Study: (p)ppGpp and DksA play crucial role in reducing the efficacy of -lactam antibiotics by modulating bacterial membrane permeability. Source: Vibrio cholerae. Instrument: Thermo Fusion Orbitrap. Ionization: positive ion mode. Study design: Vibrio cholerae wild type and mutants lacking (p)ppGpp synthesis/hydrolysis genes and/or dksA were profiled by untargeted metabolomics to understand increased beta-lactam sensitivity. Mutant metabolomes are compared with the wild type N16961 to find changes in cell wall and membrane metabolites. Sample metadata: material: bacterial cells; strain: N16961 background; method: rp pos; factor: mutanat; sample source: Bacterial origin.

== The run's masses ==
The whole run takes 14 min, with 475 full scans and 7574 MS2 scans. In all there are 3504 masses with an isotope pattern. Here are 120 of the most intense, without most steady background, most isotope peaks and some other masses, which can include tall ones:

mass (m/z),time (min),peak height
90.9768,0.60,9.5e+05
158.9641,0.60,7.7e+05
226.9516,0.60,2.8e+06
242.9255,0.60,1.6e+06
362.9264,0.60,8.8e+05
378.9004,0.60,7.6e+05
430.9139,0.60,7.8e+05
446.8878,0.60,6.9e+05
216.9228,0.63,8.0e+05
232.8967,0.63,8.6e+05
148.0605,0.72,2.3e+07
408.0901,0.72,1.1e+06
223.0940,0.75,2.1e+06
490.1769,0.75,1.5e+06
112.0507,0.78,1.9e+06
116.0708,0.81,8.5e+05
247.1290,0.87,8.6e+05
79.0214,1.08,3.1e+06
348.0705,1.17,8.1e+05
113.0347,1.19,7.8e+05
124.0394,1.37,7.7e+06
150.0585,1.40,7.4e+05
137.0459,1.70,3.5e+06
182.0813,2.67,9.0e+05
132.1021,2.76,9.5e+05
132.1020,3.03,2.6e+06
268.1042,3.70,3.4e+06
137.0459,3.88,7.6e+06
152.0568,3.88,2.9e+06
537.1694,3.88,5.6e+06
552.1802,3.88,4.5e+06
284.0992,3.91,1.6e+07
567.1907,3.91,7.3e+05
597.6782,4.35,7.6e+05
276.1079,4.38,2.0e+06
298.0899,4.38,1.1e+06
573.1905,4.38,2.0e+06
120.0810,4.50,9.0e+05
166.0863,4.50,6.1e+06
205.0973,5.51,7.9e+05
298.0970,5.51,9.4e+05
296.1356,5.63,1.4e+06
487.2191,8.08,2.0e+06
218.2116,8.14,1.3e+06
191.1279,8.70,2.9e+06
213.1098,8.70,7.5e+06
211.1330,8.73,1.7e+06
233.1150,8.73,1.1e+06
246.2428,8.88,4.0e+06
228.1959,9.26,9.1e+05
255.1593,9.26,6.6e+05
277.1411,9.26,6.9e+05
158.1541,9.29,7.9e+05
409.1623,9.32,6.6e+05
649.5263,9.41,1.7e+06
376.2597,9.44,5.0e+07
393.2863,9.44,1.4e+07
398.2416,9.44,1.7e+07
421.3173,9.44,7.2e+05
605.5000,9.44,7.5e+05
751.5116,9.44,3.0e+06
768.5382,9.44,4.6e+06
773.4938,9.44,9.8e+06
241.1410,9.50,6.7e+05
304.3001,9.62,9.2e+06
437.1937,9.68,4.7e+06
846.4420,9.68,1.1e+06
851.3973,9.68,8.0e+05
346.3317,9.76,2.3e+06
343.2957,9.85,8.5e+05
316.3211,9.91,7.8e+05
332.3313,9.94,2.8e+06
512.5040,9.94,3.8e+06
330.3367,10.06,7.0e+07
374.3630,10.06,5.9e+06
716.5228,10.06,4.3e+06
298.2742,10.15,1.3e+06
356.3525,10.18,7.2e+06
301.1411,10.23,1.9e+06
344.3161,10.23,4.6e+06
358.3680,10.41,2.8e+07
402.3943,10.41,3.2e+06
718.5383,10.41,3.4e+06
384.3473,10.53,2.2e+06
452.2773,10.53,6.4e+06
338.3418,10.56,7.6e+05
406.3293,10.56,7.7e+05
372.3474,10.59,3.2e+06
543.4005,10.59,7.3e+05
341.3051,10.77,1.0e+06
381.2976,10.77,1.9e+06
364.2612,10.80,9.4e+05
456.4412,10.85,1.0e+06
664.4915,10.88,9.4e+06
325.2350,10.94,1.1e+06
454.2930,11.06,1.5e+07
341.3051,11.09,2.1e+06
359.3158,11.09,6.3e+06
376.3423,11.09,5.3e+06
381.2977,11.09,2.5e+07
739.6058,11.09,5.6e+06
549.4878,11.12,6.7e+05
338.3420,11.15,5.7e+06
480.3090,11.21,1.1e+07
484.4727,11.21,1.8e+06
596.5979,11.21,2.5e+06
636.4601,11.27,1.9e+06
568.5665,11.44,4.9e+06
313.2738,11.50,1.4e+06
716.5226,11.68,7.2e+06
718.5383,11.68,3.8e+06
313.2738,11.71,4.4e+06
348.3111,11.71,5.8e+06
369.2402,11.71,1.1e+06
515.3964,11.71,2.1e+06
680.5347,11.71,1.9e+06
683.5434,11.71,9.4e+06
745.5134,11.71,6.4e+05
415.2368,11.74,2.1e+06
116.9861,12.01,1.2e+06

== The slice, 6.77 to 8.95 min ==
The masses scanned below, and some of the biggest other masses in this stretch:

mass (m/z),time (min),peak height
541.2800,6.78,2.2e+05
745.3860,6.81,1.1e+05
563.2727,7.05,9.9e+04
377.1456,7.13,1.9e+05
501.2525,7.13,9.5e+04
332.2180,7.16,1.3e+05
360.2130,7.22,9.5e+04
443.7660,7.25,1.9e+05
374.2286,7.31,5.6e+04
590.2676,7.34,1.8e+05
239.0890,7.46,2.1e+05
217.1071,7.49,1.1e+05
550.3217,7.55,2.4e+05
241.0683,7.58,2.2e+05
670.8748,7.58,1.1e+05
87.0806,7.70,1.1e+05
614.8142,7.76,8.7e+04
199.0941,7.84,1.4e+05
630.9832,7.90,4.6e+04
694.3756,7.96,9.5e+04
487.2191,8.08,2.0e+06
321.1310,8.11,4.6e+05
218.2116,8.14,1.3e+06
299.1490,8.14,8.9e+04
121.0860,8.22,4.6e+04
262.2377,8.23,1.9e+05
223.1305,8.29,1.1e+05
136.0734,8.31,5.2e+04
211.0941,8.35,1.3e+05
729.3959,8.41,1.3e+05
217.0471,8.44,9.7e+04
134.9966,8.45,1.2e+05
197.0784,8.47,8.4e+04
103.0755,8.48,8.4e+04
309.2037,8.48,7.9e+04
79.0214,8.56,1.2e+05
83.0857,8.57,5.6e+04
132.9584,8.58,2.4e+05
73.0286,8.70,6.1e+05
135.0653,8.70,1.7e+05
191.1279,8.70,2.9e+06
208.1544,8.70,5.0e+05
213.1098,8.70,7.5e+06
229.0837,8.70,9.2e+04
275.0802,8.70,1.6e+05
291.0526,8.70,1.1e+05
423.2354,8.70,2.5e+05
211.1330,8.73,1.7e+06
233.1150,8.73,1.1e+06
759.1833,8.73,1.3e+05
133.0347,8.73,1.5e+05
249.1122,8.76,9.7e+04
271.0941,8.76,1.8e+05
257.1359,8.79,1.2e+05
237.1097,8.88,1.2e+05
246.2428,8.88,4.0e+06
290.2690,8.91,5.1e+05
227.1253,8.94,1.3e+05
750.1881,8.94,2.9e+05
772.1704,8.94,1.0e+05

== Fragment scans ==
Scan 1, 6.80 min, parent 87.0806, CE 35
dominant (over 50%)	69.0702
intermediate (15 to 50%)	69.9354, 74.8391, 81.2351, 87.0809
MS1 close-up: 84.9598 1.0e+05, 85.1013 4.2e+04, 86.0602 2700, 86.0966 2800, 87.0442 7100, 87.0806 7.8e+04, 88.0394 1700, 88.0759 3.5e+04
Precursor loses H2O to 69.0702. Ion formula C5H11O+; adduct and structure open. A better scan would help confirm this. (p = 0.98).
Chance of each structure for C5H10O [M+H]+:
Cyclopentanol, OC1CCCC1 13%
2-methyl-3-buten-2-ol, C=CC(C)(C)O 7%
2-Methyltetrahydrofuran, CC1CCCO1 3%
something else 77%

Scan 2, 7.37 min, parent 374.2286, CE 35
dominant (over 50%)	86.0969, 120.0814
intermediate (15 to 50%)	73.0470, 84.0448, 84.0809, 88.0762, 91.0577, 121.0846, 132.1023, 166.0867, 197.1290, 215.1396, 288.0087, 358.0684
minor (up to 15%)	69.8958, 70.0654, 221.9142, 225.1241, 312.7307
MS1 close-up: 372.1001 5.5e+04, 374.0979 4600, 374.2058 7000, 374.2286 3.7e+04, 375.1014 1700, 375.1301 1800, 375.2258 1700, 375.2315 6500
[M+H]+ of C17H31N3O6; a weak lead is Leu-Glu-Ile, CCC(C)C(NC(=O)C(CCC(=O)O)NC(=O)C(N)CC(C)C)C(=O)O or something close to it. (p = 0.50)

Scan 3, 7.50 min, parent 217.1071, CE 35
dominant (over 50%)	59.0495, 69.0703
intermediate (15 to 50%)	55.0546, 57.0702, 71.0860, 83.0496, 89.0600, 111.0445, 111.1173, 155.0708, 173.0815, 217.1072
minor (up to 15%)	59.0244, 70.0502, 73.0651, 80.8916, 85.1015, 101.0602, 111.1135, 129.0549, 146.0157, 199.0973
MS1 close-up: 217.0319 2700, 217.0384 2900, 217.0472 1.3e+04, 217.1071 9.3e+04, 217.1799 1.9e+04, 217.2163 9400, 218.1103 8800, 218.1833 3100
Precursor loses C6H10O5 to 55.0546. C10H17O5+; most likely C10H16O5 as [M+H]+. No structure assigned. A better scan would help confirm this. (p = 0.82).
Chance of each structure:
Lactone G (AA-DEG), O=C1CCCCC(=O)OCCOCCO1 as [M+H]+ 26%
bis(2-hydroxyethyl) hexanedioate, O=C(CCCCC(=O)OCCO)OCCO as [M+H-H2O]+ 8%
6-[2-(2-hydroxyethoxy)ethoxy]-6-oxohexanoic acid, O=C(O)CCCCC(=O)OCCOCCO as [M+H-H2O]+ 3%
something else 63%

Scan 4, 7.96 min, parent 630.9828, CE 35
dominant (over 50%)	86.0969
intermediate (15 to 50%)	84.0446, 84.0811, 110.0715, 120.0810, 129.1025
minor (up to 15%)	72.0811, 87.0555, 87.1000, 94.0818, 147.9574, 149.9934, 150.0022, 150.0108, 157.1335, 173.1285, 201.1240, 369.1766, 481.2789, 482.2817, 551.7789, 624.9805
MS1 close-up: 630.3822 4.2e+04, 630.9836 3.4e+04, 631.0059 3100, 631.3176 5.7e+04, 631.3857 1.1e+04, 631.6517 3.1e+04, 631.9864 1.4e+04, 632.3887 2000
By mass alone: 129.1025 C6H13N2O+, 110.0715 C5H8N3+, 86.0969 C5H12N+, 84.0811 C5H10N+, 84.0446 C4H6NO+. Commonly read as 110.0715 (histidine immonium), 86.0969 (leucine or isoleucine immonium), 84.0811 (lysine or pipecolate immonium), though other structures fit. No confident formula. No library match. The spectrum may be mixed.

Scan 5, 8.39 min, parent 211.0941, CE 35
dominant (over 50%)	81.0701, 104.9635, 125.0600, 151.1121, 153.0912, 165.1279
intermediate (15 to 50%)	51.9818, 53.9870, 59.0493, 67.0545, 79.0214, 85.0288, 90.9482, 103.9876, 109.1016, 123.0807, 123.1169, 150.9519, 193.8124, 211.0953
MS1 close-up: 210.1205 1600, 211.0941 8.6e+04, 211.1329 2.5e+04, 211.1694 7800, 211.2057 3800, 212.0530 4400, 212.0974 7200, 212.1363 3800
Ion formula probably C9H16NaO4+. A better scan would help confirm this. (p = 0.76).
Chance of each structure for C9H16O4 [M+Na]+:
Azelaic acid, O=C(O)CCCCCCCC(=O)O 15%
something else 85%

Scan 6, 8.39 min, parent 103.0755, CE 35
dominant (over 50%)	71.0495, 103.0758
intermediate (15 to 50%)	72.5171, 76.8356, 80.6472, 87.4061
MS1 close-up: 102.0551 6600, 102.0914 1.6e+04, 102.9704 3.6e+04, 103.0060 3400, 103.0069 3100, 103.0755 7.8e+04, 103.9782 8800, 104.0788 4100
Precursor loses CH4O to 71.0495. Ion formula C5H11O2+; adduct and structure open. A better scan would help confirm this. Some main peaks are unassigned, so the spectrum may be mixed.

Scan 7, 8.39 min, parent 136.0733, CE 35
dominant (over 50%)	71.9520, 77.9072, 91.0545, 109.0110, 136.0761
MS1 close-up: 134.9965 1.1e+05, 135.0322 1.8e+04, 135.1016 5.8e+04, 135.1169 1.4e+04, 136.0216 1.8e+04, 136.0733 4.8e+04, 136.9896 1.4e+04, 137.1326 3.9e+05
Ion formula C6H11NNaO+; adduct and structure open. This ion alone may not settle the call.

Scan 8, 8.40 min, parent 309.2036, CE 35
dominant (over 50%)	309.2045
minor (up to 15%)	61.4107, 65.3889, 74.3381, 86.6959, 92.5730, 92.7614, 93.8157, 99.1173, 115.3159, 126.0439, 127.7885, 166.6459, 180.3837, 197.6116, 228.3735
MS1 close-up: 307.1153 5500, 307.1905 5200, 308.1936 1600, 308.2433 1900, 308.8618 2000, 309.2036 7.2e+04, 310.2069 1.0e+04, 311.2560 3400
Ion formula C16H30NaO4+; adduct and structure open. This ion alone may not settle the call.

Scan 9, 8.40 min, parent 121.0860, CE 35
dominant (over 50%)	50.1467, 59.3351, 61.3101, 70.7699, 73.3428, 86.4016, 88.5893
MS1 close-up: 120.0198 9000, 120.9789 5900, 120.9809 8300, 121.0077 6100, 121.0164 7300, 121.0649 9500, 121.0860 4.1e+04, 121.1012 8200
Ion formula probably C5H13O3+. A better scan would help confirm this. Some main peaks are unassigned, so the spectrum may be mixed. The spectrum may be mixed.

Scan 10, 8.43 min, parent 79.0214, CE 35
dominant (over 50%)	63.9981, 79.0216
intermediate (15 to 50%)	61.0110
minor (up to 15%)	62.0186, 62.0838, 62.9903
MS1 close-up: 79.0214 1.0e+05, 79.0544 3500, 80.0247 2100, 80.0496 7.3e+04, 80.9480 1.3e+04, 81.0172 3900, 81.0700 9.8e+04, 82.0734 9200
Precursor loses H2O to 61.0110. Dimethyl sulfoxide, C[S+](C)[O-]; C2H6OS, [M+H]+. No standard was run. (p = 0.90).
Chance of each structure for C2H6OS [M+H]+:
Dimethyl sulfoxide, C[S+](C)[O-] 90%
something else 10%

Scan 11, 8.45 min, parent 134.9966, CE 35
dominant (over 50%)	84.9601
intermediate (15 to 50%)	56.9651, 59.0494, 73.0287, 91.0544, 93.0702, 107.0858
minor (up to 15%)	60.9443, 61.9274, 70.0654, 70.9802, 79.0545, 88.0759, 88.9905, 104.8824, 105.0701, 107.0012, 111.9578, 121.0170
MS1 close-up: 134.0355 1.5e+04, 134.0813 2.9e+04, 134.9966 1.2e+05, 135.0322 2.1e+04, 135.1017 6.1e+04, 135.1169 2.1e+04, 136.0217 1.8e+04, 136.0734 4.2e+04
Likely metal adduct ion. (p = 0.85) The spectrum may be mixed.

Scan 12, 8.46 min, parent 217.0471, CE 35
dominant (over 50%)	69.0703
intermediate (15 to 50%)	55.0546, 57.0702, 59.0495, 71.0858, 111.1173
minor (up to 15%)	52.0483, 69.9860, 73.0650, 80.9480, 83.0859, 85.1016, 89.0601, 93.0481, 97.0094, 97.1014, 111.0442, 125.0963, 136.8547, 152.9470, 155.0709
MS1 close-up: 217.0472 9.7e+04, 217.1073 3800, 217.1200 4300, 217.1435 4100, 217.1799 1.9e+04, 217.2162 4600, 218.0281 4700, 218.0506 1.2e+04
By mass alone: 89.0601 C4H9O2+, 73.0650 C4H9O+, 59.0495 C3H7O+, 57.0702 C4H9+, 55.0546 C4H7+. No confident formula. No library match.

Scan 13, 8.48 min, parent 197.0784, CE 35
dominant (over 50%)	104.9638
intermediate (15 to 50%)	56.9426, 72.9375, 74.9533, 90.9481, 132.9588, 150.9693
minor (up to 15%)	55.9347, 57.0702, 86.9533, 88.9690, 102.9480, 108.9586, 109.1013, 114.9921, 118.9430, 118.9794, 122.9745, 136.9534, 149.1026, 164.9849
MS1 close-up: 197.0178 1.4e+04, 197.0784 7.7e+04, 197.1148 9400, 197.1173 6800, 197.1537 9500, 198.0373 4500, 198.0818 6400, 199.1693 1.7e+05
Likely inorganic or metal-containing ion. (p = 0.80)

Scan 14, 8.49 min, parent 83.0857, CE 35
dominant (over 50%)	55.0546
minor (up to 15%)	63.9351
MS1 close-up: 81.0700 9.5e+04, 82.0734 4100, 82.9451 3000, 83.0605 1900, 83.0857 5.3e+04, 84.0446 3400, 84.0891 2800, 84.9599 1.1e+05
Precursor loses C2H4 to 55.0546. Ion formula C6H11+; adduct and structure open. A better scan would help confirm this. (p = 0.97)

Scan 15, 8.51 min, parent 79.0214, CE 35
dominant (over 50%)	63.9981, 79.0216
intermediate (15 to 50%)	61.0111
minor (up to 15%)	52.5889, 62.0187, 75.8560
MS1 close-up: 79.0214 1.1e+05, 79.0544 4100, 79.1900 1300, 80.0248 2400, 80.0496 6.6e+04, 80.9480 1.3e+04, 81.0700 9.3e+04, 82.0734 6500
Precursor loses H2O to 61.0111. Dimethyl sulfoxide, C[S+](C)[O-]; C2H6OS, [M+H]+. No standard was run. (p = 0.90).
Chance of each structure for C2H6OS [M+H]+:
Dimethyl sulfoxide, C[S+](C)[O-] 90%
something else 10%

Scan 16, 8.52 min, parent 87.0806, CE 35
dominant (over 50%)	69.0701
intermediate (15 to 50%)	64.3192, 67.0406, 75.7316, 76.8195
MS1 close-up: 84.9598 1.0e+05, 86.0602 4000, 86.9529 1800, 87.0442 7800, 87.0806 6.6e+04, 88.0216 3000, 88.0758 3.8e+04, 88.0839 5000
Precursor loses H2O to 69.0701. Ion formula C5H11O+; adduct and structure open. A better scan would help confirm this. Some main peaks are unassigned, so the spectrum may be mixed.

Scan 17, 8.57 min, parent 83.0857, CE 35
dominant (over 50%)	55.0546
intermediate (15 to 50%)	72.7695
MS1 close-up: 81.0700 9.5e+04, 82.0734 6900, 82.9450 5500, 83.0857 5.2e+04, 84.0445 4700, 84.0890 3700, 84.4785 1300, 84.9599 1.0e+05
Precursor loses C2H4 to 55.0546. C6H11+; most likely C6H12O as [M+H-H2O]+. No structure assigned. A better scan would help confirm this. (p = 0.84).
Chance of each structure for C6H12O [M+H-H2O]+:
2-HEXEN-1-OL, CCCC=CCO 19%
Cyclohexanol, OC1CCCCC1 6%
1-hexen-3-ol, C=CC(O)CCC 5%
something else 70%

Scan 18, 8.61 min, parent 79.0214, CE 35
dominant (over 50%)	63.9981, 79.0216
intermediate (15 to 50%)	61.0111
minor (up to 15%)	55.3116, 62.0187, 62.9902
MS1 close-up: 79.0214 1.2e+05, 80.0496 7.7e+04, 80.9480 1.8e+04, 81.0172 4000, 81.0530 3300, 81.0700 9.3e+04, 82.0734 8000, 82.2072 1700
Precursor loses H2O to 61.0111. Dimethyl sulfoxide, C[S+](C)[O-]; C2H6OS, [M+H]+. No standard was run. (p = 0.90).
Chance of each structure for C2H6OS [M+H]+:
Dimethyl sulfoxide, C[S+](C)[O-] 90%
something else 10%

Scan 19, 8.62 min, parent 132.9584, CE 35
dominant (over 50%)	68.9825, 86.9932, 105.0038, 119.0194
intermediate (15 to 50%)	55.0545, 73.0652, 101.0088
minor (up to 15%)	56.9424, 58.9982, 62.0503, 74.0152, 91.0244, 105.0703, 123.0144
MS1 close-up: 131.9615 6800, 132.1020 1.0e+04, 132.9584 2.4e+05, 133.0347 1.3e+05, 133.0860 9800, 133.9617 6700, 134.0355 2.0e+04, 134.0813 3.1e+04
No confident formula. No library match.

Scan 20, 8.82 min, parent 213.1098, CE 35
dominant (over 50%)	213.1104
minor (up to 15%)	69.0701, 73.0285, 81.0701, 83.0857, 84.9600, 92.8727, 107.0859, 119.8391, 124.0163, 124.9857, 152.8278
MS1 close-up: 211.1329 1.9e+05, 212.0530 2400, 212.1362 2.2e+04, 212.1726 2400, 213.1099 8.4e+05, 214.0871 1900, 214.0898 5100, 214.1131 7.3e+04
Ion formula C9H18NaO4+; adduct and structure open. This ion alone may not settle the call.

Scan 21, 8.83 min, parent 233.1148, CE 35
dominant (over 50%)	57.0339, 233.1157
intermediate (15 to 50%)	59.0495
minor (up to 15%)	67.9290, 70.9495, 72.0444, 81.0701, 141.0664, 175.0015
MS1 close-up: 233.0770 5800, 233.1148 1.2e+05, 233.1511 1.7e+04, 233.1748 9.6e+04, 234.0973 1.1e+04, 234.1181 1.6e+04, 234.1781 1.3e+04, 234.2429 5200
C12H18NaO3+; most likely C12H18O3 as [M+Na]+. No structure assigned. This ion alone may not settle the call. (p = 0.76) The spectrum may be mixed.

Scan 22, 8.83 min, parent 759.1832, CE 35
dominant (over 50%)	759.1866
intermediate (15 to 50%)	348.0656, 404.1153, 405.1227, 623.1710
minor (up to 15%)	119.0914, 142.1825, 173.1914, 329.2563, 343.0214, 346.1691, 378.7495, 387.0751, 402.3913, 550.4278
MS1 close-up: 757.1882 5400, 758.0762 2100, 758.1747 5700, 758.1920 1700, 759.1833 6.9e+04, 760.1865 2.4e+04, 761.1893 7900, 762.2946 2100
No confident formula. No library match.

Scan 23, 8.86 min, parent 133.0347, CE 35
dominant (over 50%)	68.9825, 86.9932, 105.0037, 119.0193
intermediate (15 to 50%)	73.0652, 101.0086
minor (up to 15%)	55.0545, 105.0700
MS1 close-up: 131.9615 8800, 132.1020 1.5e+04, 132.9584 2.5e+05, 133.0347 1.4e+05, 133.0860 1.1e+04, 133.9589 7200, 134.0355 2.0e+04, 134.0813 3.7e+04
Reads as magnesium adduct ion (MgC3H9O4+). (p = 0.97) The spectrum may be mixed.

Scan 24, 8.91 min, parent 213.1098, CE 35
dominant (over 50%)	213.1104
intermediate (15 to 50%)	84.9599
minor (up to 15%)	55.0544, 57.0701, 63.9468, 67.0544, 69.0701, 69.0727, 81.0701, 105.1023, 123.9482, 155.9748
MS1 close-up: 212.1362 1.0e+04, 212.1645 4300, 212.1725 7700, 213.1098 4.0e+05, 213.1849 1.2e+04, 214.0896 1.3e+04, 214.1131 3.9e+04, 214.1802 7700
Ion formula probably C9H18NaO4+.

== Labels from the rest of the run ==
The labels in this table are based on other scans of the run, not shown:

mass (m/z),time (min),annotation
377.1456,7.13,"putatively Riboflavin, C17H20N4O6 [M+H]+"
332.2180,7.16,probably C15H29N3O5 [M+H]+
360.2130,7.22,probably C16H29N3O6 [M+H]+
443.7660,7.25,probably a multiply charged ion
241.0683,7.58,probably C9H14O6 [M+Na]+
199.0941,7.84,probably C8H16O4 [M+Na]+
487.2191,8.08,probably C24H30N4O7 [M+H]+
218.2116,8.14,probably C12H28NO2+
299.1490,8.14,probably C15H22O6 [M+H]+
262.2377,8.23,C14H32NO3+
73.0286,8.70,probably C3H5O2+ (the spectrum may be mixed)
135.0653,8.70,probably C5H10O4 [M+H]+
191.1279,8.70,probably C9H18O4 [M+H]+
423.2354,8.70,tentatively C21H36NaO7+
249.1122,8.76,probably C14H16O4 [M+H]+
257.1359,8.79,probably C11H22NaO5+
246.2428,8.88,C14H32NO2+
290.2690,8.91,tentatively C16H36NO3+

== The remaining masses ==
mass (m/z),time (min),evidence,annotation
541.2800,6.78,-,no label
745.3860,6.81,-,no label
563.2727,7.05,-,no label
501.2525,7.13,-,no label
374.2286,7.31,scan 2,"tentatively Leu-Glu-Ile or an isomer, C17H31N3O6 [M+H]+"
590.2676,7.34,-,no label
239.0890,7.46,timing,probably [M+Na]+ of the molecule that gives 217.1071 (C10H16O5)
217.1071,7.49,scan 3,probably C10H16O5 [M+H]+
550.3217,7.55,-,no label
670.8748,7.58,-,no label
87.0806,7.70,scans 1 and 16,probably C5H11O+
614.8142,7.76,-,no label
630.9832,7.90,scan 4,no label
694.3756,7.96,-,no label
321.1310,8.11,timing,probably [M+Na]+ of the molecule that gives 299.1490 (C15H22O6)
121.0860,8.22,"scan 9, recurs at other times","tentatively C5H13O3+ (the spectrum may be mixed) (perhaps background, or a peak's tail)"
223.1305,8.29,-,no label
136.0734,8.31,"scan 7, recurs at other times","probably C6H11NNaO+ (perhaps background, or a peak's tail)"
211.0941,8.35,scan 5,tentatively C9H16NaO4+
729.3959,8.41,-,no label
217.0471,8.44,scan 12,no label
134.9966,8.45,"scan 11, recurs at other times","probably a metal adduct ion (perhaps background, or a peak's tail)"
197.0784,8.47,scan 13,probably an inorganic or metal-containing ion
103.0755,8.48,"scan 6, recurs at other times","probably C5H11O2+ (the spectrum may be mixed) (perhaps background, or a peak's tail)"
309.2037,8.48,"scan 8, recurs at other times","probably C16H30NaO4+ (perhaps background, or a peak's tail)"
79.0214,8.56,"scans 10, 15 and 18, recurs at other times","Dimethyl sulfoxide, C2H6OS [M+H]+, usually a lab contaminant (perhaps background, or a peak's tail)"
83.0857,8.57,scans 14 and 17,probably C6H12O [M+H-H2O]+
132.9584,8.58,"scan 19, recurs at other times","no label (perhaps background, or a peak's tail)"
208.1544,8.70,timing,probably [M+NH4]+ of the molecule that gives 191.1279 (C9H18O4)
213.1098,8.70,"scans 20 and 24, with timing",probably [M+Na]+ of the molecule that gives 191.1279 (C9H18O4)
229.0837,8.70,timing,probably [M+K]+ of the molecule that gives 191.1279 (C9H18O4)
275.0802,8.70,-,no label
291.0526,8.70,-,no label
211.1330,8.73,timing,probably [M+H]+ of the molecule that gives 233.1150 (C12H18O3)
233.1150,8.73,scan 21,probably C12H18O3 [M+Na]+ (the spectrum may be mixed)
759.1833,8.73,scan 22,no label
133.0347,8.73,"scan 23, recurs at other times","probably a magnesium adduct ion (perhaps background, or a peak's tail)"
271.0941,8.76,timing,probably [M+Na]+ of the molecule that gives 249.1122 (C14H16O4)
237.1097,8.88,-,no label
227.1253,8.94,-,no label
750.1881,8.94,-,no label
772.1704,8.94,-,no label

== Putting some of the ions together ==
- At 7.49 min, 2 masses probably come from one molecule, C10H16O5: 217.1071 [M+H]+ and 239.0890 [M+Na]+.
- At 8.14 min, 2 masses probably come from one molecule, C15H22O6: 299.1490 [M+H]+ and 321.1310 [M+Na]+.
- At 8.70 min, 4 masses probably come from one molecule, C9H18O4: 191.1279 [M+H]+, 213.1098 [M+Na]+, 208.1544 [M+NH4]+ and 229.0837 [M+K]+.
- At 8.73 min, 2 masses probably come from one molecule, C12H18O3: 233.1150 [M+Na]+ and 211.1330 [M+H]+.
- At 8.76 min, 2 masses probably come from one molecule, C14H16O4: 249.1122 [M+H]+ and 271.0941 [M+Na]+.